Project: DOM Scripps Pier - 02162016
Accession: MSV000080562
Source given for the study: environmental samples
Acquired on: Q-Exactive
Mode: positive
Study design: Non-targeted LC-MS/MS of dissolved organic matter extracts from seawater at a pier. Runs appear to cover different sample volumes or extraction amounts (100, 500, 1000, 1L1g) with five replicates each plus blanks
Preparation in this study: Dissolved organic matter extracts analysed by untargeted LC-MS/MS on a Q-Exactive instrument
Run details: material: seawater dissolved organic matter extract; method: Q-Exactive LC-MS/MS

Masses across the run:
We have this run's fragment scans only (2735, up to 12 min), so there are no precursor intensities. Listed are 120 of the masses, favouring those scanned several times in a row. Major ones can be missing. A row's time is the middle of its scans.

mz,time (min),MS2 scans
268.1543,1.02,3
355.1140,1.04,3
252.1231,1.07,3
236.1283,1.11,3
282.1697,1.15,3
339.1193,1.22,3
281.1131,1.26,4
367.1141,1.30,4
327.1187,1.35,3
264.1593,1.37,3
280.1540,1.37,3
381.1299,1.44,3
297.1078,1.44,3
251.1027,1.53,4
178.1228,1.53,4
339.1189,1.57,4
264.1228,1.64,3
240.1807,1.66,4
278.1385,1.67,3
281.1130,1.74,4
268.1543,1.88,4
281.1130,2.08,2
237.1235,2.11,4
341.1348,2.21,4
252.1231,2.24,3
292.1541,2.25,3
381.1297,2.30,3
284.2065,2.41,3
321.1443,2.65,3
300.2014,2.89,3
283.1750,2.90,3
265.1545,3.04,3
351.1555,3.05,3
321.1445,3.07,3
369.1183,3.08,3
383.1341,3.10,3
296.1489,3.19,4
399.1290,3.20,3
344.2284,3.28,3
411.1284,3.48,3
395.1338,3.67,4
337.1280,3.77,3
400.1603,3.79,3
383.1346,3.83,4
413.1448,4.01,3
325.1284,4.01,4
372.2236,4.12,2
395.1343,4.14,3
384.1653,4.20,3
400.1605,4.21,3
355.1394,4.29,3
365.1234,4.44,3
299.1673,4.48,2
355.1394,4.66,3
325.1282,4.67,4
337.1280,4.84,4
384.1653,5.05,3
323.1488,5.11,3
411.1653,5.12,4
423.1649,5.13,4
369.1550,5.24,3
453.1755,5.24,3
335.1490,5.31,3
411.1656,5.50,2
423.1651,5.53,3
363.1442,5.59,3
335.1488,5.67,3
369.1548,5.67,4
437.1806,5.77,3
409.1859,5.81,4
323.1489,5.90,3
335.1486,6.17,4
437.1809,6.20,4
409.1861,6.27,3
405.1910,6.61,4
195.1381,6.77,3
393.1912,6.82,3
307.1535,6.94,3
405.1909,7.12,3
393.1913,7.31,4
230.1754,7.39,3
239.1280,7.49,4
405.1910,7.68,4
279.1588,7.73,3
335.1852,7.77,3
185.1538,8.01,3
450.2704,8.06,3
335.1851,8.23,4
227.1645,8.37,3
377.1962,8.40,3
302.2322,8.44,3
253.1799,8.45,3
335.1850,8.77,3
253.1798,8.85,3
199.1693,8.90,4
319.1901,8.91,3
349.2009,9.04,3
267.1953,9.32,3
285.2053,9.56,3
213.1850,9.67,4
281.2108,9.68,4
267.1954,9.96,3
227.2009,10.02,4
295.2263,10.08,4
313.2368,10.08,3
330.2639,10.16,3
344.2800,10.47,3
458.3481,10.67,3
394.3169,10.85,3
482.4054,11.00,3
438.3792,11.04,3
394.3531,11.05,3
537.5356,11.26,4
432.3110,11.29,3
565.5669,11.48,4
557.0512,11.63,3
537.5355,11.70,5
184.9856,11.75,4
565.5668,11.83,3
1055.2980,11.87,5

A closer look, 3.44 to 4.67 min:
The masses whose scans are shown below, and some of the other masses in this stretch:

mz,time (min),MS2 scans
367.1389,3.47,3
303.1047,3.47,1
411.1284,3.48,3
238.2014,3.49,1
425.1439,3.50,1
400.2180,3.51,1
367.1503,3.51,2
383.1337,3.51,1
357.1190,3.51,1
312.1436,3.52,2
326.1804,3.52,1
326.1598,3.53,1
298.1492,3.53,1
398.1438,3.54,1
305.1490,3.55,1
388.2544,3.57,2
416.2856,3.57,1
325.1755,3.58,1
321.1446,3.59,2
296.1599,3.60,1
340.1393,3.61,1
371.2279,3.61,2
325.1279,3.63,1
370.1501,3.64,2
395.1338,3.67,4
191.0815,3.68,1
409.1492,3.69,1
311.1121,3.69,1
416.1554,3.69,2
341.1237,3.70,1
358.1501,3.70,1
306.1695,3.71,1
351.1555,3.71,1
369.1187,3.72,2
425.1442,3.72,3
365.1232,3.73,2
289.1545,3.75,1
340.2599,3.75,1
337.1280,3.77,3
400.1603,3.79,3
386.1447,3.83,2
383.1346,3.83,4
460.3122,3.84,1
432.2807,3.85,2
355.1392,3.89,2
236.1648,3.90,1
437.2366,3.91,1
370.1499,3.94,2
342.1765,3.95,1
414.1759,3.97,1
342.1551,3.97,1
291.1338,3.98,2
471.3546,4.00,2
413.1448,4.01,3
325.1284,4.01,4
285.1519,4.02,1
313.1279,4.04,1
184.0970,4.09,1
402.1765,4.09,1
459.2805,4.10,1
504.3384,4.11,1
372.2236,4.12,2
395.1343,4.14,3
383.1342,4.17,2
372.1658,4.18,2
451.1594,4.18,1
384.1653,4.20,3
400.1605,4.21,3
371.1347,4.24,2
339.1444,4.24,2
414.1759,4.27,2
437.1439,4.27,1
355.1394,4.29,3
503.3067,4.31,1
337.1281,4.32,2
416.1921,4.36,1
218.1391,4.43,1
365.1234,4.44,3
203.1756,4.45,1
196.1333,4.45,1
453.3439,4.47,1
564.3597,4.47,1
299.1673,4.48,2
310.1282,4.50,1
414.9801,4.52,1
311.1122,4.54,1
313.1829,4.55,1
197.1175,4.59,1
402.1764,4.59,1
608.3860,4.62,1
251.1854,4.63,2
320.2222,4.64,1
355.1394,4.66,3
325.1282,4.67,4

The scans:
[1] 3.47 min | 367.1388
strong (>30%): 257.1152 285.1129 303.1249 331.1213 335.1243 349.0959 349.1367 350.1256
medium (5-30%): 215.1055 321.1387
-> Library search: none. No formula scored well.

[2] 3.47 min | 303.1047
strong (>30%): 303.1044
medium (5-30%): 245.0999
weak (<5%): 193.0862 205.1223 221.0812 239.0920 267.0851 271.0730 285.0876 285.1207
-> Ion formula probably C11H20NaO8+. This scan alone may not settle the call.

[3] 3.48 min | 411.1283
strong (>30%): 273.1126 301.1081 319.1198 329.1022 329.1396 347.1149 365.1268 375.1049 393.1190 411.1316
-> C19H23O10+; most likely C19H22O10 as [M+H]+. No structure assigned.
Peak assignments: 411.1316 precursor; 393.1190 C19H21O9+ (loss of H2O); 329.1022 C18H17O6+; 301.1081 C17H17O5+; 273.1126 C16H17O4+

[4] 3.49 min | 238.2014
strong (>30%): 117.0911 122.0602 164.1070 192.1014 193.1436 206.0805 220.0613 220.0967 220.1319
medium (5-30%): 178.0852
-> Ion formula probably C11H28NO4+. This scan alone may not settle the call.

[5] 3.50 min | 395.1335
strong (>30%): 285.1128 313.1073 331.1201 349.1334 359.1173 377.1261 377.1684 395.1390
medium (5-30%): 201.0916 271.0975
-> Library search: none. No formula scored well.

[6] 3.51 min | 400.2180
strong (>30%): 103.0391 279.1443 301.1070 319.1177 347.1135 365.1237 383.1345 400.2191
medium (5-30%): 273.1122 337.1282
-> Ion formula C16H34NO10+; adduct and structure open. Some main peaks are unassigned, so the spectrum may be mixed.

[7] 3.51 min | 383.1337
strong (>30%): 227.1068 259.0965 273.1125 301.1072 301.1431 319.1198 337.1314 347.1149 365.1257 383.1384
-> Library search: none. Formula candidates: C19H19N4O5+, score 0.11.

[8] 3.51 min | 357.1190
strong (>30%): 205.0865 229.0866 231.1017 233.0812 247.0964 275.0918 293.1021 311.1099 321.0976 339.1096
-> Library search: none. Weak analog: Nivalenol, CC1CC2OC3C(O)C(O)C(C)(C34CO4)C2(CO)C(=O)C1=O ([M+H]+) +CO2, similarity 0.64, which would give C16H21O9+. Formula candidates: C16H21O9+, score 0.83; C17H17N4O5+, score 0.16. If right, neutral C16H20O9, [M+H]+. If C16H21O9+: fragment formulas: 321.0976 C16H17O7+, 293.1021 C15H17O6+, 275.0918 C15H15O5+, 247.0964 C14H15O4+, 233.0812 C13H13O4+, 231.1017 C14H15O3+, 229.0866 C14H13O3+, 205.0865 C12H13O3+. Precursor loses H2O to 339.1096, 2 H2O to 321.0976, CH2O2 + H2O to 293.1021.

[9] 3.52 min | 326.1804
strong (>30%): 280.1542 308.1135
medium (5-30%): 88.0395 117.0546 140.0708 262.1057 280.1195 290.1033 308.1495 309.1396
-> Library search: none. No formula scored well. By mass alone: 140.0708 C7H10NO2+, 117.0546 C5H9O3+, 88.0395 C3H6NO2+.

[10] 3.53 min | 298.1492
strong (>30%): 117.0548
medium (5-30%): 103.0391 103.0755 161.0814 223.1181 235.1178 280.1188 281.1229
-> [M+NH4]+ of C11H20O8; best candidate, uncertain: COC(=O)COCCOCCOCCOCC(=O)O. Class: Carboxylic acids and derivatives.
Possible structures for C11H20O8 [M+NH4]+ (probability): COC(=O)COCCOCCOCCOCC(=O)O 0.55; none of these 0.45
Peak assignments: 281.1229 C11H21O8+ (loss of NH3); 235.1178 C10H19O6+ (loss of CH5NO2); 223.1181 C9H19O6+ (loss of C2H5NO2); 161.0814 C7H13O4+; 117.0548 C5H9O3+; 103.0755 C5H11O2+; 103.0391 C4H7O3+

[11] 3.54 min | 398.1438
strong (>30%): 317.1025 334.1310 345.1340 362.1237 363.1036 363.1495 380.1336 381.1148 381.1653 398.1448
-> Ion formula probably C18H24NO9+. This scan alone may not settle the call.

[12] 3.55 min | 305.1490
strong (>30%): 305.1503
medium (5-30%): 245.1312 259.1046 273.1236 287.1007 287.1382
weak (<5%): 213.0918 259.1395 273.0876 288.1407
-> C16H21N2O4+; most likely C16H20N2O4 as [M+H]+. No structure assigned.
Possible structures for C16H20N2O4 [M+H]+ (probability): Tomaymycin, CC=C1CC2C(OC)Nc3cc(O)c(OC)cc3C(=O)N2C1 0.42; none of these 0.58
Peak assignments: 305.1503 precursor; 273.1236 C15H17N2O3+ (loss of CH4O); 213.0918 C14H13O2+ (loss of C2H8N2O2)

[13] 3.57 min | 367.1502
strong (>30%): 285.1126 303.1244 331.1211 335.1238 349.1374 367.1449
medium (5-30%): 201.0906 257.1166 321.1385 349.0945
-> Ion formula probably C17H23N2O7+. Another ion of the same compound would help confirm this.

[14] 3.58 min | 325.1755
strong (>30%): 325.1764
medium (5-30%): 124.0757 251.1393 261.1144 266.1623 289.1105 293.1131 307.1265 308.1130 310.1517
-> Reads as metal adduct ion.

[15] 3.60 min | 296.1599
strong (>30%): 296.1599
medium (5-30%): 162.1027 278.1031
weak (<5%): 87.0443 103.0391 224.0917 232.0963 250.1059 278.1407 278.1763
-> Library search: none. No formula scored well. By mass alone: 162.1027 C9H12N3+, 103.0391 C4H7O3+, 87.0443 C4H7O2+.

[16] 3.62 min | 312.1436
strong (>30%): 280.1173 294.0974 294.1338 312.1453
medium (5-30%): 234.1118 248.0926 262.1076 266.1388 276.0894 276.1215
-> C15H22NO6+; most likely C15H21NO6 as [M+H]+. No structure assigned.
Peak assignments: 312.1453 precursor; 294.1338 C15H20NO5+ (loss of H2O); 280.1173 C14H18NO5+ (loss of CH4O); 266.1388 C14H20NO4+ (loss of CH2O2); 262.1076 C14H16NO4+; 248.0926 C13H14NO4+

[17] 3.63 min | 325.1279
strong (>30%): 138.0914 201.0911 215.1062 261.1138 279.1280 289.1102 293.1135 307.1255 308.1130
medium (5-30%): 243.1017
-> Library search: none. No formula scored well. By mass alone: 138.0914 C8H12NO+.

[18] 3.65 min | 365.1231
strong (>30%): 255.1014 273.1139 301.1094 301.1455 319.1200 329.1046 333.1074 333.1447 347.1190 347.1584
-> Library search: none. No formula scored well.

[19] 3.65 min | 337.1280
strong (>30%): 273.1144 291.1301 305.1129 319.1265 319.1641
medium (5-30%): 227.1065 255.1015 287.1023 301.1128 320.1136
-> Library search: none. No formula scored well.

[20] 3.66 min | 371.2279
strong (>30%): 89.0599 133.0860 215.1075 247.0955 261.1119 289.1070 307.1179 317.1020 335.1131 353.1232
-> [M+H]+ of C16H34O9; probably Octaethylene glycol, OCCOCCOCCOCCOCCOCCOCCOCCO or a near isomer. Some main peaks are unassigned, so the spectrum may be mixed.

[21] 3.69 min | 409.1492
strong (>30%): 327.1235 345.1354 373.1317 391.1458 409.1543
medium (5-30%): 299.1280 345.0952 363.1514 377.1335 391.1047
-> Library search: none. No formula scored well.

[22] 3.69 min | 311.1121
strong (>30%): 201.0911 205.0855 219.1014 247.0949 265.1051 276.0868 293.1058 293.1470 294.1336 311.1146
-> Reads as calcium adduct ion (CaC9H23N2O7+).

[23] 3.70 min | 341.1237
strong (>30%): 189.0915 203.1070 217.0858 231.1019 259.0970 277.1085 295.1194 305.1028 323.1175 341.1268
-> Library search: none. No formula scored well. Precursor loses 2 H2O to 305.1028, CH2O2 to 295.1194, CH2O2 + H2O to 277.1085.

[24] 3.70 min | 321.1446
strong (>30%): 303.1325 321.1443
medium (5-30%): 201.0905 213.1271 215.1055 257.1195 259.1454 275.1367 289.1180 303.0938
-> Ion formula probably C16H21N2O5+.

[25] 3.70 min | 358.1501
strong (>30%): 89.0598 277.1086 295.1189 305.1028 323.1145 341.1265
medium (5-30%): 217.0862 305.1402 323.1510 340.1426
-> C16H24NO8+; most likely C16H20O8 as [M+NH4]+. No structure assigned.
Peak assignments: 305.1028 C16H17O6+ (loss of 2 H2O + NH3); 295.1189 C15H19O6+ (loss of CH5NO2); 277.1086 C15H17O5+; 217.0862 C13H13O3+; 89.0598 C4H9O2+

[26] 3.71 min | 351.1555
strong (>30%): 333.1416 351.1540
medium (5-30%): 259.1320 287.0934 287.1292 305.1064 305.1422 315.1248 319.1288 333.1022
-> Ion formula probably C17H23N2O6+.
Peak assignments: 351.1540 precursor; 319.1288 C16H19N2O5+ (loss of CH4O)

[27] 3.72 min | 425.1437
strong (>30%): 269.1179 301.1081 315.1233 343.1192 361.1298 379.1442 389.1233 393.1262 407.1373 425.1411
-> Reads as calcium adduct ion (CaC15H31NO8S+).

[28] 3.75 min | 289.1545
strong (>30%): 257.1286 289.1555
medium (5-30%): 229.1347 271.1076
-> [M+H]+ of C16H20N2O3; best candidate, uncertain: COC(=O)c1ccc(C)cc1C1=NC(C)(C(C)C)C(=O)N1.
Possible structures for C16H20N2O3 [M+H]+ (probability): COC(=O)c1ccc(C)cc1C1=NC(C)(C(C)C)C(=O)N1 0.62; Imazamethabenz methyl (meta), COC(=O)c1cc(C)ccc1C1=NC(C)(C(C)C)C(=O)N1 0.16; Rollipyrrole, C=CC1=C(C)C(=O)NC1(C=C1NC(=O)C(CC)=C1C)OC 0.06; CCC1=C(C)C(=O)NC1=Cc1[nH]c(C)c(C(=O)OC)c1C 0.04; none of these 0.12
Peak assignments: 289.1555 precursor; 257.1286 C15H17N2O2+ (loss of CH4O); 229.1347 C14H17N2O+ (loss of C2H4O2)

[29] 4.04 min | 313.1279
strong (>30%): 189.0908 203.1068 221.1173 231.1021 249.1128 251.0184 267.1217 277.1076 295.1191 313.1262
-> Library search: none. No formula scored well. Precursor loses 2 H2O to 277.1076, CH2O2 to 267.1217, CH2O2 + H2O to 249.1128.

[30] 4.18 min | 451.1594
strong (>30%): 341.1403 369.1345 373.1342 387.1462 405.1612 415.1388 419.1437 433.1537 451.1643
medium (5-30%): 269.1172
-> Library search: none. No formula scored well. Precursor loses 2 H2O to 415.1388.

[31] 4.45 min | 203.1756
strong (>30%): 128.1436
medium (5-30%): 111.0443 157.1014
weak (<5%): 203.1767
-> C10H23N2O2+; most likely C10H22N2O2 as [M+H]+. No structure assigned. Class: Carboxylic acids and derivatives.
Peak assignments: 203.1767 precursor; 128.1436 C8H18N+ (loss of C2H5NO2); 111.0443 C6H7O2+

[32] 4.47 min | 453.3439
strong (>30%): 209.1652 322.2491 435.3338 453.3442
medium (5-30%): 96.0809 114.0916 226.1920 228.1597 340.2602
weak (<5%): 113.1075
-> Ion formula C24H45N4O4+; adduct and structure open. Class: Lactams.
Peak assignments: 453.3442 precursor; 435.3338 C24H43N4O3+ (loss of H2O); 340.2602 C18H34N3O3+; 322.2491 C18H32N3O2+; 228.1597 C12H22NO3+; 226.1920 C12H24N3O+; 209.1652 C12H21N2O+; 114.0916 C6H12NO+; 113.1075 C6H13N2+; 96.0809 C6H10N+

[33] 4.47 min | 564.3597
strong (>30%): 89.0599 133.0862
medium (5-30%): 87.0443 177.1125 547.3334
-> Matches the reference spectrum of dodecaethylene glycol. Formula C24H50O13, ion [M+NH4]+, structure OCCOCCOCCOCCOCCOCCOCCOCCOCCOCCOCCOCCO.
Peak assignments: 547.3334 C24H51O13+ (loss of NH3); 177.1125 C8H17O4+ (piece *CCOCCOCCOCCO); 133.0862 C6H13O3+ (piece *CCOCCOCCO); 89.0599 C4H9O2+ (piece *CCOCCO); 87.0443 C4H7O2+

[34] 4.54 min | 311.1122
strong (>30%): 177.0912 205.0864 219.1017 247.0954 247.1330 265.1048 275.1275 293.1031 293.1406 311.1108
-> Reads as calcium adduct ion (CaC9H23N2O7+).

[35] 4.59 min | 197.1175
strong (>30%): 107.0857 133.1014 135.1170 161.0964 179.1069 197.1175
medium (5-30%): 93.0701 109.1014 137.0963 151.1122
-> Loliolide, C11H16O3, [M+H]+, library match (level 2). SMILES CC1(C)CC(O)CC2(C)OC(=O)C=C12.
Peak assignments: 197.1175 precursor; 179.1069 C11H15O2+ (loss of H2O); 161.0964 C11H13O+ (loss of 2 H2O); 151.1122 C10H15O+ (loss of CH2O2); 137.0963 C9H13O+ (loss of C2H4O2); 135.1170 C10H15+ (loss of CH2O3); 133.1014 C10H13+ (loss of CH2O2 + H2O); 109.1014 C8H13+ (loss of C3H4O3); 107.0857 C8H11+ (loss of C3H6O3); 93.0701 C7H9+

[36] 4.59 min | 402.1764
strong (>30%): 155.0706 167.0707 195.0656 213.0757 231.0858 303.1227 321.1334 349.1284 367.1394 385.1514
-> C18H28NO9+; most likely C18H24O9 as [M+NH4]+. No structure assigned.
Peak assignments: 385.1514 C18H25O9+ (loss of NH3); 367.1394 C18H23O8+ (loss of H2O + NH3); 349.1284 C18H21O7+ (loss of 2 H2O + NH3); 321.1334 C17H21O6+; 303.1227 C17H19O5+; 231.0858 C10H15O6+; 213.0757 C10H13O5+; 195.0656 C10H11O4+; 167.0707 C9H11O3+; 155.0706 C8H11O3+

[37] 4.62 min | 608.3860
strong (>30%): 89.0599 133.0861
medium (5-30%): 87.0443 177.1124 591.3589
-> Tentative: HO-PEG13-OH (C26H54O14, [M+NH4]+), OCCOCCOCCOCCOCCOCCOCCOCCOCCOCCOCCOCCOCCO, or a close isomer.
Peak assignments: 177.1124 C8H17O4+; 133.0861 C6H13O3+; 89.0599 C4H9O2+; 87.0443 C4H7O2+

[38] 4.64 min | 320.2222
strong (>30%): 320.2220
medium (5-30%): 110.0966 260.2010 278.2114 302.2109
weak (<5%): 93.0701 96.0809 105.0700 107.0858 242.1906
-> Ion formula C19H30NO3+; adduct and structure open.
Peak assignments: 320.2220 precursor; 302.2109 C19H28NO2+ (loss of H2O); 278.2114 C17H28NO2+ (loss of C2H2O); 260.2010 C17H26NO+ (loss of C2H4O2); 242.1906 C17H24N+ (loss of C2H6O3); 110.0966 C7H12N+; 107.0858 C8H11+; 105.0700 C8H9+; 96.0809 C6H10N+; 93.0701 C7H9+

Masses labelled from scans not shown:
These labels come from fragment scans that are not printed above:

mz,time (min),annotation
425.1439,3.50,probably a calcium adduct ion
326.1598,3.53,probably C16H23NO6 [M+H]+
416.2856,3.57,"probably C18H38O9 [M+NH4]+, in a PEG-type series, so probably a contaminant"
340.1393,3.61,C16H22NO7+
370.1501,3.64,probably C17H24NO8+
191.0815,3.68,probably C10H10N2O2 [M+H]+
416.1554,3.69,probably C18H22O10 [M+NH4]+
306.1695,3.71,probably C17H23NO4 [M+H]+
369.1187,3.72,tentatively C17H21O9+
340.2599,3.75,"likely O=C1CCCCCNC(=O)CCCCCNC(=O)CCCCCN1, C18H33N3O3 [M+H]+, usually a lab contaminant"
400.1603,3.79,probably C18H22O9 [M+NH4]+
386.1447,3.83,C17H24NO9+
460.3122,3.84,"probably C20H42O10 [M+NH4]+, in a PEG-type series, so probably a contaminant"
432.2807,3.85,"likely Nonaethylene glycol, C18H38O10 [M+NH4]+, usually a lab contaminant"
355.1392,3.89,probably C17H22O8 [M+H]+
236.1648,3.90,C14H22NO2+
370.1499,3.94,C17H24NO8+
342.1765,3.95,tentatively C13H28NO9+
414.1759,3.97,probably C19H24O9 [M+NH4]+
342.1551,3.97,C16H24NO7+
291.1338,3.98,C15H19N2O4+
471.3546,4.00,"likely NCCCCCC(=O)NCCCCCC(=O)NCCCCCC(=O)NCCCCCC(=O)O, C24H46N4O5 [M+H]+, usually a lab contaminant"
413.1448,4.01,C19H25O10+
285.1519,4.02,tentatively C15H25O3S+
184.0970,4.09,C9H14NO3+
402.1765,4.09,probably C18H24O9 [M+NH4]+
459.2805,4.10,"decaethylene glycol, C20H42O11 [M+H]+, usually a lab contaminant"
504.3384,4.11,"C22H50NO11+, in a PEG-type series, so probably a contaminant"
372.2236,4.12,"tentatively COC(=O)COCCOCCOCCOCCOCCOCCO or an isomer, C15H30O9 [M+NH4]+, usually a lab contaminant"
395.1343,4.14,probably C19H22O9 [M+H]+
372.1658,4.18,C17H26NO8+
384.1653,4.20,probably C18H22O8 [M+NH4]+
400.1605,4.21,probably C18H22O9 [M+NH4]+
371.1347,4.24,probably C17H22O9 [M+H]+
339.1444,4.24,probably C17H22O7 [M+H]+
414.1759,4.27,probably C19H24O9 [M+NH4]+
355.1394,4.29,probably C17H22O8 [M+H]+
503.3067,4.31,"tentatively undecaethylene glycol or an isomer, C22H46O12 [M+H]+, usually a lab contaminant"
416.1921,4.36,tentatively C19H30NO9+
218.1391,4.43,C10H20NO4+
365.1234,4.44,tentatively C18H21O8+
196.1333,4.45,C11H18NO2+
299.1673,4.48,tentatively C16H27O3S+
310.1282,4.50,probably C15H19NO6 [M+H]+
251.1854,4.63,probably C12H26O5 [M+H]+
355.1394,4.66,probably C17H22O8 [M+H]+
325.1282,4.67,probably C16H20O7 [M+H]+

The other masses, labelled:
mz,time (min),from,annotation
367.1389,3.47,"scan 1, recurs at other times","unknown (perhaps background, or a peak's tail)"
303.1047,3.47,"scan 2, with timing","probably [M+Na]+ of the molecule that gives 298.1492 (tentatively COC(=O)COCCOCCOCCOCC(=O)O), usually a lab contaminant"
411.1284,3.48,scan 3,probably C19H22O10 [M+H]+
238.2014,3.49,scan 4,tentatively C11H28NO4+
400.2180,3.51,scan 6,probably C16H34NO10+ (the spectrum may be mixed)
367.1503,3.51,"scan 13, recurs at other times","tentatively C17H23N2O7+ (perhaps background, or a peak's tail)"
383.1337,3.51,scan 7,unknown
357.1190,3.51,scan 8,unknown
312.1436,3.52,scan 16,probably C15H21NO6 [M+H]+
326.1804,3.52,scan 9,unknown
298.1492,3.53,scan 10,"tentatively COC(=O)COCCOCCOCCOCC(=O)O, C11H20O8 [M+NH4]+, usually a lab contaminant"
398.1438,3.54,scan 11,tentatively C18H24NO9+
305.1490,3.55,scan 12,probably C16H20N2O4 [M+H]+
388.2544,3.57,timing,"probably [M+NH4]+ of the molecule that gives 371.2279 (likely Octaethylene glycol or an isomer), usually a lab contaminant"
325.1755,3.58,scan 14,probably a metal adduct ion
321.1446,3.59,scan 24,tentatively C16H21N2O5+
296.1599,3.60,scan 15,unknown
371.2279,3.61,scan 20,"likely Octaethylene glycol or an isomer, C16H34O9 [M+H]+ (the spectrum may be mixed), usually a lab contaminant"
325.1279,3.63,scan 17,unknown
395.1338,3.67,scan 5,unknown
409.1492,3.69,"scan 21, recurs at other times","unknown (perhaps background, or a peak's tail)"
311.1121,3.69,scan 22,probably a calcium adduct ion
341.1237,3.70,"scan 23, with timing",probably [M+H]+ of the molecule that gives 358.1501 (C16H20O8)
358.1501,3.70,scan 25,probably C16H20O8 [M+NH4]+
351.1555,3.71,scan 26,tentatively C17H23N2O6+
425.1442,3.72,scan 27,probably a calcium adduct ion
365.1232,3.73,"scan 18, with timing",probably [M+H-H2O]+ of the molecule that gives 400.1603 (C18H22O9)
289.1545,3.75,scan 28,"tentatively COC(=O)c1ccc(C)cc1C1=NC(C)(C(C)C)C(=O)N1, C16H20N2O3 [M+H]+"
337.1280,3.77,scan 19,unknown
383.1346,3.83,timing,probably [M+H]+ of the molecule that gives 400.1603 (C18H22O9)
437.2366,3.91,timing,"probably [M+Na]+ of the molecule that gives 432.2807 (likely Nonaethylene glycol), usually a lab contaminant"
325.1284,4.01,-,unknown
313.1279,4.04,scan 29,unknown
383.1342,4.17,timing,probably [M+H]+ of the molecule that gives 400.1605 (C18H22O9)
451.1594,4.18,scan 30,unknown
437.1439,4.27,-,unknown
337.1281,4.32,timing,probably [M+H-H2O]+ of the molecule that gives 355.1394 (C17H22O8)
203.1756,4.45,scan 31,probably C10H22N2O2 [M+H]+
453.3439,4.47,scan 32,C24H45N4O4+
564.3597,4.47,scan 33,"putatively dodecaethylene glycol, C24H50O13 [M+NH4]+, usually a lab contaminant"
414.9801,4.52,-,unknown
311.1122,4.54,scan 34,probably a calcium adduct ion
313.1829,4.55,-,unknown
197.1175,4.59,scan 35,"putatively Loliolide, C11H16O3 [M+H]+"
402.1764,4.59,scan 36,probably C18H24O9 [M+NH4]+
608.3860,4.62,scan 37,"tentatively HO-PEG13-OH or an isomer, C26H54O14 [M+NH4]+, usually a lab contaminant"
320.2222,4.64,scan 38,C19H30NO3+

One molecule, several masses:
- At 3.53 min, 2 masses probably come from one molecule, tentatively COC(=O)COCCOCCOCCOCC(=O)O (C11H20O8), usually a lab contaminant: 298.1492 [M+NH4]+ and 303.1047 [M+Na]+.
- At 3.61 min, 2 masses probably come from one molecule, likely Octaethylene glycol or an isomer (C16H34O9), usually a lab contaminant: 371.2279 [M+H]+ and 388.2544 [M+NH4]+.
- At 3.70 min, 2 masses probably come from one molecule, C16H20O8: 358.1501 [M+NH4]+ and 341.1237 [M+H]+.
- At 3.79 min, 3 masses probably come from one molecule, C18H22O9: 400.1603 [M+NH4]+, 383.1346 [M+H]+ and 365.1232 [M+H-H2O]+.
- At 3.85 min, 2 masses probably come from one molecule, likely Nonaethylene glycol (C18H38O10), usually a lab contaminant: 432.2807 [M+NH4]+ and 437.2366 [M+Na]+.
- At 4.21 min, 2 masses probably come from one molecule, C18H22O9: 400.1605 [M+NH4]+ and 383.1342 [M+H]+.
- At 4.29 min, 2 masses probably come from one molecule, C17H22O8: 355.1394 [M+H]+ and 337.1281 [M+H-H2O]+.